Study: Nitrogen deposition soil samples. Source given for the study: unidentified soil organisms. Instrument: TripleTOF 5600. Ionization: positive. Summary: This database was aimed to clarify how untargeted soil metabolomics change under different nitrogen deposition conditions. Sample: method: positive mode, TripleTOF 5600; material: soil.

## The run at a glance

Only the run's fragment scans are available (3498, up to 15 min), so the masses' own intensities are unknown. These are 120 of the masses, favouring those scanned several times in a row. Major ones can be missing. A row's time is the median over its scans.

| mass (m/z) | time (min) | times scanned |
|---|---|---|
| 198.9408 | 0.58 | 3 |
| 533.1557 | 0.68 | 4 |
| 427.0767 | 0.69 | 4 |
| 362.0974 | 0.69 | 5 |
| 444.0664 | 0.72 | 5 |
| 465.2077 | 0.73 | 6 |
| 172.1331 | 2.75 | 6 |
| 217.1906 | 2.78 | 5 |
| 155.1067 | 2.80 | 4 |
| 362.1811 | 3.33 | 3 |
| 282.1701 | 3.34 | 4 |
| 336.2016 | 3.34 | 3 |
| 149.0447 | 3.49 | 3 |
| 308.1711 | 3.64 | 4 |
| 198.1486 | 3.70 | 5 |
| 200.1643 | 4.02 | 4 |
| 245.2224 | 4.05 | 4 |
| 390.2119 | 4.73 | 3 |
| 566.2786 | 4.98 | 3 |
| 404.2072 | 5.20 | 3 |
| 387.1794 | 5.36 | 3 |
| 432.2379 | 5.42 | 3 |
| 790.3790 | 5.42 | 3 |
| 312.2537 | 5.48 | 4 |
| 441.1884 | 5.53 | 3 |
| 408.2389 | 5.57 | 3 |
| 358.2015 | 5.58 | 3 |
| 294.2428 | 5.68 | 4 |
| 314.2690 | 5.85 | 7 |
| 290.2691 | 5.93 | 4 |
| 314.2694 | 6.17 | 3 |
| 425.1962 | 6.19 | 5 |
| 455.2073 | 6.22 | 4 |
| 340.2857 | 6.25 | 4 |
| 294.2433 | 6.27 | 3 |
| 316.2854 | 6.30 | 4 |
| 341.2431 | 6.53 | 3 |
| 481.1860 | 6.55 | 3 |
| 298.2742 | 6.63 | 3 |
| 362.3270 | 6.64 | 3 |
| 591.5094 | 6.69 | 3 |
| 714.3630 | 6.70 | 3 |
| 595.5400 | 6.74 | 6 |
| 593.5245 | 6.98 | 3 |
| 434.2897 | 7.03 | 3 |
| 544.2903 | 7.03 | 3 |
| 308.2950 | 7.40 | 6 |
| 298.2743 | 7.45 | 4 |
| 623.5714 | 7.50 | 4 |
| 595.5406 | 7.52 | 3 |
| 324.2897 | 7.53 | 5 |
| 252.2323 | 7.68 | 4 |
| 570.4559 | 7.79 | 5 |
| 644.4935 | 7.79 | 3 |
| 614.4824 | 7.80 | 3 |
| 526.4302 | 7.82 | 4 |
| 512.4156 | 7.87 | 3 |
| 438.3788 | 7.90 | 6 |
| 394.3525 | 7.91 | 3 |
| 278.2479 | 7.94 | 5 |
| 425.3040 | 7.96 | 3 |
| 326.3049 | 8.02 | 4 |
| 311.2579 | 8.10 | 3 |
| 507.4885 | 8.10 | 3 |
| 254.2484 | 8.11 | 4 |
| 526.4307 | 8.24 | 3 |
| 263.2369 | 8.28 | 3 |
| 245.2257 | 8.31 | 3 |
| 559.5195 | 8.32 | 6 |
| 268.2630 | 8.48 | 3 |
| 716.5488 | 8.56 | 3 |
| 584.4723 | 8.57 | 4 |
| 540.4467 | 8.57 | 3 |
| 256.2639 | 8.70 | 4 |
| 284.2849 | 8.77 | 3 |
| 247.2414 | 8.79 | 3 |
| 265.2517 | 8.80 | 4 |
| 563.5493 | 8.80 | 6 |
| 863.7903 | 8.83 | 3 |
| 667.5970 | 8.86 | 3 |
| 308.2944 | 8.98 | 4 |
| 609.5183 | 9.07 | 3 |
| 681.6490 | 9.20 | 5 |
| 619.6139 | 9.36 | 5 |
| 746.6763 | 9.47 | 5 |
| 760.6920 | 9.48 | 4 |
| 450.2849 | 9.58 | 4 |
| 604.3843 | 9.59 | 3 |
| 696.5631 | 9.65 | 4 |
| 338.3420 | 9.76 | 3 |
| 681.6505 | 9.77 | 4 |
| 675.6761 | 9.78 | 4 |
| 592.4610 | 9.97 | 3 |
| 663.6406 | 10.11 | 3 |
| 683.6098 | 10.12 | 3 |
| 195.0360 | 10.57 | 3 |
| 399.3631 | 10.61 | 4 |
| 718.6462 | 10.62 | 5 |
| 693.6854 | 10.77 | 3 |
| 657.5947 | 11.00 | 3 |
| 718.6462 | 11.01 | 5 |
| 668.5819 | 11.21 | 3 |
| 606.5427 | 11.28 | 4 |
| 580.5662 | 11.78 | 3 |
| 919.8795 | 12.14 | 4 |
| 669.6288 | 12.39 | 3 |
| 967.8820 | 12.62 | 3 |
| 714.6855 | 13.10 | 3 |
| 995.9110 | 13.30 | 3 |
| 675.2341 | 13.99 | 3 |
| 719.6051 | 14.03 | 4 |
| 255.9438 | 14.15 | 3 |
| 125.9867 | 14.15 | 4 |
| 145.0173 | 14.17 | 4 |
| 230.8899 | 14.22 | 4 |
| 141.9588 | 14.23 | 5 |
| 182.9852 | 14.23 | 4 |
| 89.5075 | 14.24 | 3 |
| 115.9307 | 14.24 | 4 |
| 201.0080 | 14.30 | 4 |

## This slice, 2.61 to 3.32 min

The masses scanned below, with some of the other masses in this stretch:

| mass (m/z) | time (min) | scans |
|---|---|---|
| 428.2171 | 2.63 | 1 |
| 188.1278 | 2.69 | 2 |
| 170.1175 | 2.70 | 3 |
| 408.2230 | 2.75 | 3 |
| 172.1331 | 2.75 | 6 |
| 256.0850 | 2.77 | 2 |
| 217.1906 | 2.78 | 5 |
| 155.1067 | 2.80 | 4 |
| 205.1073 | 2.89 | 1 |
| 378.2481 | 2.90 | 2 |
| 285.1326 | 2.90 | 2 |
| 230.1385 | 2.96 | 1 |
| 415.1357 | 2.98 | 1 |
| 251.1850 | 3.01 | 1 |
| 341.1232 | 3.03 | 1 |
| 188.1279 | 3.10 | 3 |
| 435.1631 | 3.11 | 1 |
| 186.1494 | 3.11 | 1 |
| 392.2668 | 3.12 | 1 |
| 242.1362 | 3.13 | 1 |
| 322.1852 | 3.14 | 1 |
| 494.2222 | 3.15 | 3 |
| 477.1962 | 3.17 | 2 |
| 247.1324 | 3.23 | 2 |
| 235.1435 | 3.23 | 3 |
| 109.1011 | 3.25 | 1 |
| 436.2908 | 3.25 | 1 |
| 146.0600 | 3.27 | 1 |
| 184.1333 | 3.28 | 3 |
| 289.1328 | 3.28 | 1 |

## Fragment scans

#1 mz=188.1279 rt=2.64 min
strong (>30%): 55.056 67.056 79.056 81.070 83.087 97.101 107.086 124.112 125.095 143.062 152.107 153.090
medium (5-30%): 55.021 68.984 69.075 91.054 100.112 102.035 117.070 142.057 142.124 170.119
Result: C9H18NO3+; most likely C9H17NO3 as [M+H]+. No structure assigned. This scan alone may not settle the call. (p = 0.91).
Candidates for C9H17NO3 [M+H]+, with the chance of each:
  9-amino-9-oxononanoic acid, NC(=O)CCCCCCCC(=O)O: 0.39
  other: 0.61
Peak assignments:
  170.119: C9H16NO2+ (H2O lost)
  153.090: C9H13O2+ (H2O + NH3 lost)
  152.107: C9H14NO+ (2 H2O lost)
  142.124: C8H16NO+ (CH2O2 lost)
  125.095: C8H13O+ (CH5NO2 lost)
  124.112: C8H14N+ (CH2O2 + H2O lost)
  117.070: C9H9+
  107.086: C8H11+
  100.112: C6H14N+ (C3H4O3 lost)
  97.101: C7H13+ (C2H5NO3 lost)
  91.054: C7H7+
  81.070: C6H9+

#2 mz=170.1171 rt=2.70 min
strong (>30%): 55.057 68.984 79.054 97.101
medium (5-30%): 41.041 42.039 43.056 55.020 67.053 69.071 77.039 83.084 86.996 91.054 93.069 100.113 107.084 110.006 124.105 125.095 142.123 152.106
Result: Composition C9H16NO2+; not identified further. (p = 0.99).
Peak assignments:
  152.106: C9H14NO+ (H2O lost)
  142.123: C8H16NO+ (CO lost)
  125.095: C8H13O+ (CH3NO lost)
  107.084: C8H11+ (CH5NO2 lost)
  100.113: C6H14N+ (C3H2O2 lost)
  97.101: C7H13+ (C2H3NO2 lost)
  93.069: C7H9+ (C2H7NO2 lost)
  91.054: C7H7+
  83.084: C6H11+ (C3H5NO2 lost)
  79.054: C6H7+ (C3H9NO2 lost)
  77.039: C6H5+
  69.071: C5H9+
  67.053: C5H7+
  43.056: C3H7+

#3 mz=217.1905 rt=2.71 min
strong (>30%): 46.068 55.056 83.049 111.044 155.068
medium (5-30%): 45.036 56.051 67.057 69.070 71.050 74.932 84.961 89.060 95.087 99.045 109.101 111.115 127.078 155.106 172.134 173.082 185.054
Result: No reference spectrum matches. Formula: undetermined. Small ions: 89.060 C4H9O2+, 69.070 C5H9+, 56.051 C3H6N+. Commonly read as 89.060 (polyethylene glycol unit), though other structures fit.

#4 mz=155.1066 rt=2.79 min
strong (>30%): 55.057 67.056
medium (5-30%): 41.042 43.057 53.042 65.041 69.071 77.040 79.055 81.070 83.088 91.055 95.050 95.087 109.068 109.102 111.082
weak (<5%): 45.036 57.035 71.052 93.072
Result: Composition C9H15O2+; not identified further. This scan alone may not settle the call. Much of the strong signal is not assigned to this ion.

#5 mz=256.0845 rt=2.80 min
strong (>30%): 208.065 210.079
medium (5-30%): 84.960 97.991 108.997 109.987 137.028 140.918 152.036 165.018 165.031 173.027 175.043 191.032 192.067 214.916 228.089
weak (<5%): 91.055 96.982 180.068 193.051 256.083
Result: Probably not a sample metabolite as such: calcium adduct ion, CaC10H18NO4+. (p = 0.68)

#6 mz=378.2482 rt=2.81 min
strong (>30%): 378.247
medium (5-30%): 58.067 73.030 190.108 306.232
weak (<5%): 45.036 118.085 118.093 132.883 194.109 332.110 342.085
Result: Ion formula probably C18H36NO7+. This scan alone may not settle the call.

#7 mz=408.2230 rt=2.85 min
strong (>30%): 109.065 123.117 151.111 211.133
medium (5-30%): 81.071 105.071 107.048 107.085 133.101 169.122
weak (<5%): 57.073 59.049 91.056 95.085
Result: C18H34NO9+; most likely C18H30O9 as [M+NH4]+. No structure assigned. (p = 0.80).
Peak assignments:
  211.133: C12H19O3+
  169.122: C10H17O2+
  151.111: C10H15O+
  133.101: C10H13+
  123.117: C9H15+
  109.065: C7H9O+
  107.085: C8H11+
  107.048: C7H7O+
  105.071: C8H9+
  81.071: C6H9+

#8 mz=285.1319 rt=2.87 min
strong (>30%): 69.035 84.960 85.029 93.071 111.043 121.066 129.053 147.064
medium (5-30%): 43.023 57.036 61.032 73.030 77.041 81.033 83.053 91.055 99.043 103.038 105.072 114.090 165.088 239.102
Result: C14H21O6+; most likely C14H20O6 as [M+H]+. No structure assigned. (p = 0.95).
Candidates for C14H20O6 [M+H]+, with the chance of each:
  Cc1ccc(C2OCC(O)C(C(O)C(O)CO)O2)cc1: 0.11
  Cc1ccc(C2OC(CO)C(O)C(C(O)CO)O2)cc1: 0.09
  OCC(O)C1OCc2ccccc2COC1C(O)CO: 0.06
  other: 0.74
Peak assignments:
  147.064: C6H11O4+
  121.066: C8H9O+
  111.043: C6H7O2+
  103.038: C4H7O3+
  99.043: C5H7O2+
  93.071: C7H9+
  91.055: C7H7+
  85.029: C4H5O2+
  81.033: C5H5O+
  69.035: C4H5O+

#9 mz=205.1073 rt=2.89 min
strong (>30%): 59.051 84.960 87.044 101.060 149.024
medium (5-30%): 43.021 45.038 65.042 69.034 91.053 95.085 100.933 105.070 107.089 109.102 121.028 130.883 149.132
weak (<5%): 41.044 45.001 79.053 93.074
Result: C9H17O5+; most likely C9H16O5 as [M+H]+. No structure assigned. (p = 0.80).
Peak assignments:
  121.028: C7H5O2+
  109.102: C8H13+ (CH4O5 lost)
  105.070: C8H9+
  101.060: C5H9O2+
  95.085: C7H11+
  87.044: C4H7O2+
  69.034: C4H5O+
  59.051: C3H7O+

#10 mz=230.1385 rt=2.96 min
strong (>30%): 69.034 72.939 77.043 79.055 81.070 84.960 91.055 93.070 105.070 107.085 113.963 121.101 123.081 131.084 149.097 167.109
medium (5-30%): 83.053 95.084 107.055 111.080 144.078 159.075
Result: Ion formula probably C11H20NO4+. (p = 0.57).
Peak assignments:
  149.097: C10H13O+
  123.081: C8H11O+
  121.101: C9H13+
  111.080: C7H11O+
  107.085: C8H11+
  105.070: C8H9+
  95.084: C7H11+
  93.070: C7H9+
  91.055: C7H7+
  81.070: C6H9+
  79.055: C6H7+
  69.034: C4H5O+

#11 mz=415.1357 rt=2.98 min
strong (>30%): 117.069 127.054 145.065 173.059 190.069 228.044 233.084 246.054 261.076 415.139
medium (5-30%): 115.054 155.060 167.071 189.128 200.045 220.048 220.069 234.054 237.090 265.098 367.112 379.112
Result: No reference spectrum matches. Ranked ion formulas (unconfirmed): C17H23N2O10+, score 0.15.

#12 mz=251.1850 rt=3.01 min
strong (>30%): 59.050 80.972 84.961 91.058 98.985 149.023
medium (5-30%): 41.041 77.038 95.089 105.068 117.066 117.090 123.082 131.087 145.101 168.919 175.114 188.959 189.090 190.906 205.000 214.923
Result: Ion formula probably C12H27O5+. The call may need more than this one scan. Much of the strong signal is not assigned to this ion.

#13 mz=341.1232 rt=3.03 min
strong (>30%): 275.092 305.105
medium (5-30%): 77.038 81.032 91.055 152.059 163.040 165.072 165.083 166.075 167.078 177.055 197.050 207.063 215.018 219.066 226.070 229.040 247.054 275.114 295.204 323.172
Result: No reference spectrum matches. Formula: undetermined. Losses from the precursor: 2 H2O to 305.105. Small ions: 91.055 C7H7+. Commonly read as 91.055 (benzyl or tropylium), though other structures fit.

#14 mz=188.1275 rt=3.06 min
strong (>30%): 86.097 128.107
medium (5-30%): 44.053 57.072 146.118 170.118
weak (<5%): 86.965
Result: C9H18NO3+; most likely C9H17NO3 as [M+H]+. No structure assigned. (p = 0.99). Class: Carboxylic acids and derivatives.
Candidates for C9H17NO3 [M+H]+, with the chance of each:
  3-[acetyl(butyl)amino]propanoic acid, CCCCN(CCC(=O)O)C(C)=O: 0.46
  other: 0.54
Peak assignments:
  170.118: C9H16NO2+ (H2O lost)
  146.118: C7H16NO2+ (C2H2O lost)
  128.107: C7H14NO+ (C2H4O2 lost)
  86.097: C5H12N+

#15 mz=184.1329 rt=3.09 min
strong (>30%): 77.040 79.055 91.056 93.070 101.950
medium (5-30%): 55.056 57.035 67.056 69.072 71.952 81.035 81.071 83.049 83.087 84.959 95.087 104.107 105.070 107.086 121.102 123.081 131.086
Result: Composition C10H18NO2+; not identified further. (p = 0.98).
Peak assignments:
  131.086: C10H11+ (2 H2O + NH3 lost)
  123.081: C8H11O+ (C2H7NO lost)
  121.102: C9H13+ (CH5NO2 lost)
  107.086: C8H11+ (C2H7NO2 lost)
  105.070: C8H9+
  104.107: C5H14NO+ (C5H4O lost)
  95.087: C7H11+ (C3H7NO2 lost)
  93.070: C7H9+ (C3H9NO2 lost)
  91.056: C7H7+
  83.087: C6H11+
  83.049: C5H7O+
  81.071: C6H9+
  81.035: C5H5O+
  79.055: C6H7+
  77.040: C6H5+
  67.056: C5H7+
  57.035: C3H5O+
  55.056: C4H7+

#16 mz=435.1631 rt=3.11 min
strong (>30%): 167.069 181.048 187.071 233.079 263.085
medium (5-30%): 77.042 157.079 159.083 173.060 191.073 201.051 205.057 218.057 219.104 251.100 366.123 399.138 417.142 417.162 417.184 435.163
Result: [M+H]+ of C22H26O9; a weak lead is Ciwujiatone, COc1cc(C(=O)C2COC(c3cc(OC)c(O)c(OC)c3)C2CO)cc(OC)c1O or something close to it. (p = 0.50). Class: Furanoid lignans. This scan alone may not settle the call.
Candidates for C22H26O9 [M+H]+, with the chance of each:
  Ciwujiatone, COc1cc(C(=O)C2COC(c3cc(OC)c(O)c(OC)c3)C2CO)cc(OC)c1O: 0.36
  other: 0.64
Peak assignments:
  435.163: C22H27O9+ precursor
  233.079: C13H13O4+
  219.104: C13H15O3+
  181.048: C9H9O4+
  173.060: C11H9O2+
  167.069: C9H11O3+

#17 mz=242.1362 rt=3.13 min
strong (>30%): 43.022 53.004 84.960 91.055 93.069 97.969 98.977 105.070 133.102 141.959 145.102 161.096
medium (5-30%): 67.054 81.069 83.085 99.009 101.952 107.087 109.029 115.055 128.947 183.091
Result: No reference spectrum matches. Formula: undetermined. Small ions: 83.085 C6H11+.

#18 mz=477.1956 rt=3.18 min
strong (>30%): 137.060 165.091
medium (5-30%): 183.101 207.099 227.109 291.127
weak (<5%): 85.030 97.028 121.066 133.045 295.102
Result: C21H33O12+; most likely C21H32O12 as [M+H]+. No structure assigned. (p = 0.93).
Peak assignments:
  295.102: C11H19O9+
  227.109: C15H15O2+
  183.101: C10H15O3+
  165.091: C10H13O2+
  137.060: C8H9O2+
  121.066: C8H9O+
  85.030: C4H5O2+

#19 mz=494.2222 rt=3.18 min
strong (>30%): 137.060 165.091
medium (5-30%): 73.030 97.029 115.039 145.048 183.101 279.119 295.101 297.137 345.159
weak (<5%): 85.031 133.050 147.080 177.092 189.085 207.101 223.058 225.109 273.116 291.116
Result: Appears at about the same time as scan 18, and together they fit one molecule, C21H32O12, as [M+H]+ there and [M+NH4]+ here. The ion is then C21H36NO12+.
Peak assignments:
  295.101: C11H19O9+
  273.116: C9H21O9+
  207.101: C12H15O3+
  183.101: C10H15O3+
  177.092: C11H13O2+
  165.091: C10H13O2+
  147.080: C10H11O+
  137.060: C8H9O2+
  133.050: C5H9O4+
  115.039: C5H7O3+
  97.029: C5H5O2+
  73.030: C3H5O2+

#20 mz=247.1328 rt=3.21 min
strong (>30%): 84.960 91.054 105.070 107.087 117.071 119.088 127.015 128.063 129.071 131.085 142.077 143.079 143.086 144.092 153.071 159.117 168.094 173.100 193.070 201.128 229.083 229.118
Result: Composition C15H19O3+; not identified further. (p = 1.00).
Peak assignments:
  201.128: C14H17O+ (CH2O2 lost)
  159.117: C12H15+ (C3H4O3 lost)
  153.071: C12H9+
  143.086: C11H11+
  131.085: C10H11+
  129.071: C10H9+
  117.071: C9H9+
  107.087: C8H11+
  105.070: C8H9+
  91.054: C7H7+

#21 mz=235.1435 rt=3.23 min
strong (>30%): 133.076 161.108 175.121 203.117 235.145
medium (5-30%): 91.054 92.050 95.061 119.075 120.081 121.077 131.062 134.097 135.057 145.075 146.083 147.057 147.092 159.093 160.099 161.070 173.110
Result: [M+H]+ of C13H18N2O2; best candidate, uncertain: Fungerin, COC(=O)C=Cc1ncn(C)c1CC=C(C)C. (p = 0.54).
Candidates for C13H18N2O2 [M+H]+, with the chance of each:
  Fungerin, COC(=O)C=Cc1ncn(C)c1CC=C(C)C: 0.54
  COC(=O)C1CC(C)=C(C)CC1c1cnc[nH]1: 0.03
  other: 0.43
Peak assignments:
  235.145: C13H19N2O2+ precursor
  203.117: C12H15N2O+ (CH4O lost)
  175.121: C11H15N2+ (C2H4O2 lost)
  161.108: C10H13N2+ (C3H6O2 lost)
  161.070: C9H9N2O+ (C4H10O lost)
  159.093: C10H11N2+ (C3H8O2 lost)
  147.092: C9H11N2+ (C4H8O2 lost)
  147.057: C8H7N2O+ (C5H12O lost)
  145.075: C9H9N2+ (C4H10O2 lost)
  134.097: C9H12N+
  133.076: C8H9N2+
  121.077: C7H9N2+
  120.081: C8H10N+
  95.061: C5H7N2+
  92.050: C6H6N+
  91.054: C7H7+

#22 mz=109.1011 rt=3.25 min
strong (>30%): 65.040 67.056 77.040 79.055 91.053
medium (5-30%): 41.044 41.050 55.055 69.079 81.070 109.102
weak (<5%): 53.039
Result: Ion formula probably C8H13+. Possibly formed in the source.

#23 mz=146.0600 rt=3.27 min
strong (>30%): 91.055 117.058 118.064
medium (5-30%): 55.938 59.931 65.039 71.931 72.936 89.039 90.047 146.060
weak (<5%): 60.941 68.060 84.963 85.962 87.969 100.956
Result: Composition C9H8NO+; not identified further. (p = 1.00). Class: Indoles and derivatives.
Peak assignments:
  146.060: C9H8NO+ precursor
  118.064: C8H8N+ (CO lost)
  91.055: C7H7+ (C2HNO lost)
  89.039: C7H5+ (C2H3NO lost)
  65.039: C5H5+ (C4H3NO lost)

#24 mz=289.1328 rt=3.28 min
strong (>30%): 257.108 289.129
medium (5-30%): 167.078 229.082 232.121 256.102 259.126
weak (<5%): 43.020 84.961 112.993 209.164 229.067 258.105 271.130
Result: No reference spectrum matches. Ranked ion formulas (unconfirmed): C19H17N2O+, score 0.62. Top candidate: [M+H]+ of C19H16N2O. Assuming C19H17N2O+: peaks explained: 259.126 C18H15N2+, 257.108 C18H13N2+. Losses from the precursor: CH4O to 257.108.

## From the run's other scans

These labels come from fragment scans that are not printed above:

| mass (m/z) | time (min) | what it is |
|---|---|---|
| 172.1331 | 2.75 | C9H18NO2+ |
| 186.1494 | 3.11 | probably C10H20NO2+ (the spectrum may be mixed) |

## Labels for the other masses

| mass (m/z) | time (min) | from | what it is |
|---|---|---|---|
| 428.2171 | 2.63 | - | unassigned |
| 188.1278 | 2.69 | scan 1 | probably C9H17NO3 [M+H]+ |
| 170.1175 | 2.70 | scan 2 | C9H16NO2+ |
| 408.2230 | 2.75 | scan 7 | probably C18H30O9 [M+NH4]+ |
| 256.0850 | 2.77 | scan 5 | probably a calcium adduct ion |
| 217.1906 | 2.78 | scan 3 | unassigned |
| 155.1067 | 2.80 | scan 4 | probably C9H15O2+ (the spectrum may be mixed) |
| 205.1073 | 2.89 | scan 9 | probably C9H16O5 [M+H]+ |
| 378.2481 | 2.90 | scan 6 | tentatively C18H36NO7+ |
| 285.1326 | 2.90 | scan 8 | probably C14H20O6 [M+H]+ |
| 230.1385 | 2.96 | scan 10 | tentatively C11H20NO4+ |
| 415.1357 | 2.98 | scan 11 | unassigned |
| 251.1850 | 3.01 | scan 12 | tentatively C12H27O5+ (the spectrum may be mixed) |
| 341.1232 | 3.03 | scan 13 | unassigned |
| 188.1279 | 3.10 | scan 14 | probably C9H17NO3 [M+H]+ |
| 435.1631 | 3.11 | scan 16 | tentatively Ciwujiatone or an isomer, C22H26O9 [M+H]+ |
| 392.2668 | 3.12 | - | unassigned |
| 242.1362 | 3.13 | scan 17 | unassigned |
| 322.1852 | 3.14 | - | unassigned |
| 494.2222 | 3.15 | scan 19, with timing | probably [M+NH4]+ of the molecule that gives 477.1962 (C21H32O12) |
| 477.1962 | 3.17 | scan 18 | probably C21H32O12 [M+H]+ |
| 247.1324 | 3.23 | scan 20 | C15H19O3+ |
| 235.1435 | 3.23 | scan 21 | tentatively Fungerin, C13H18N2O2 [M+H]+ |
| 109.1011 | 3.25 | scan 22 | tentatively C8H13+ |
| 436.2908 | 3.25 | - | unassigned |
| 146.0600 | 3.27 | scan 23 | C9H8NO+ |
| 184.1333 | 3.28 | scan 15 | C10H18NO2+ |
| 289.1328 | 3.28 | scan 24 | unassigned |

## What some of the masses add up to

- At 3.17 min, 2 masses probably come from one molecule, C21H32O12: 477.1962 [M+H]+ and 494.2222 [M+NH4]+.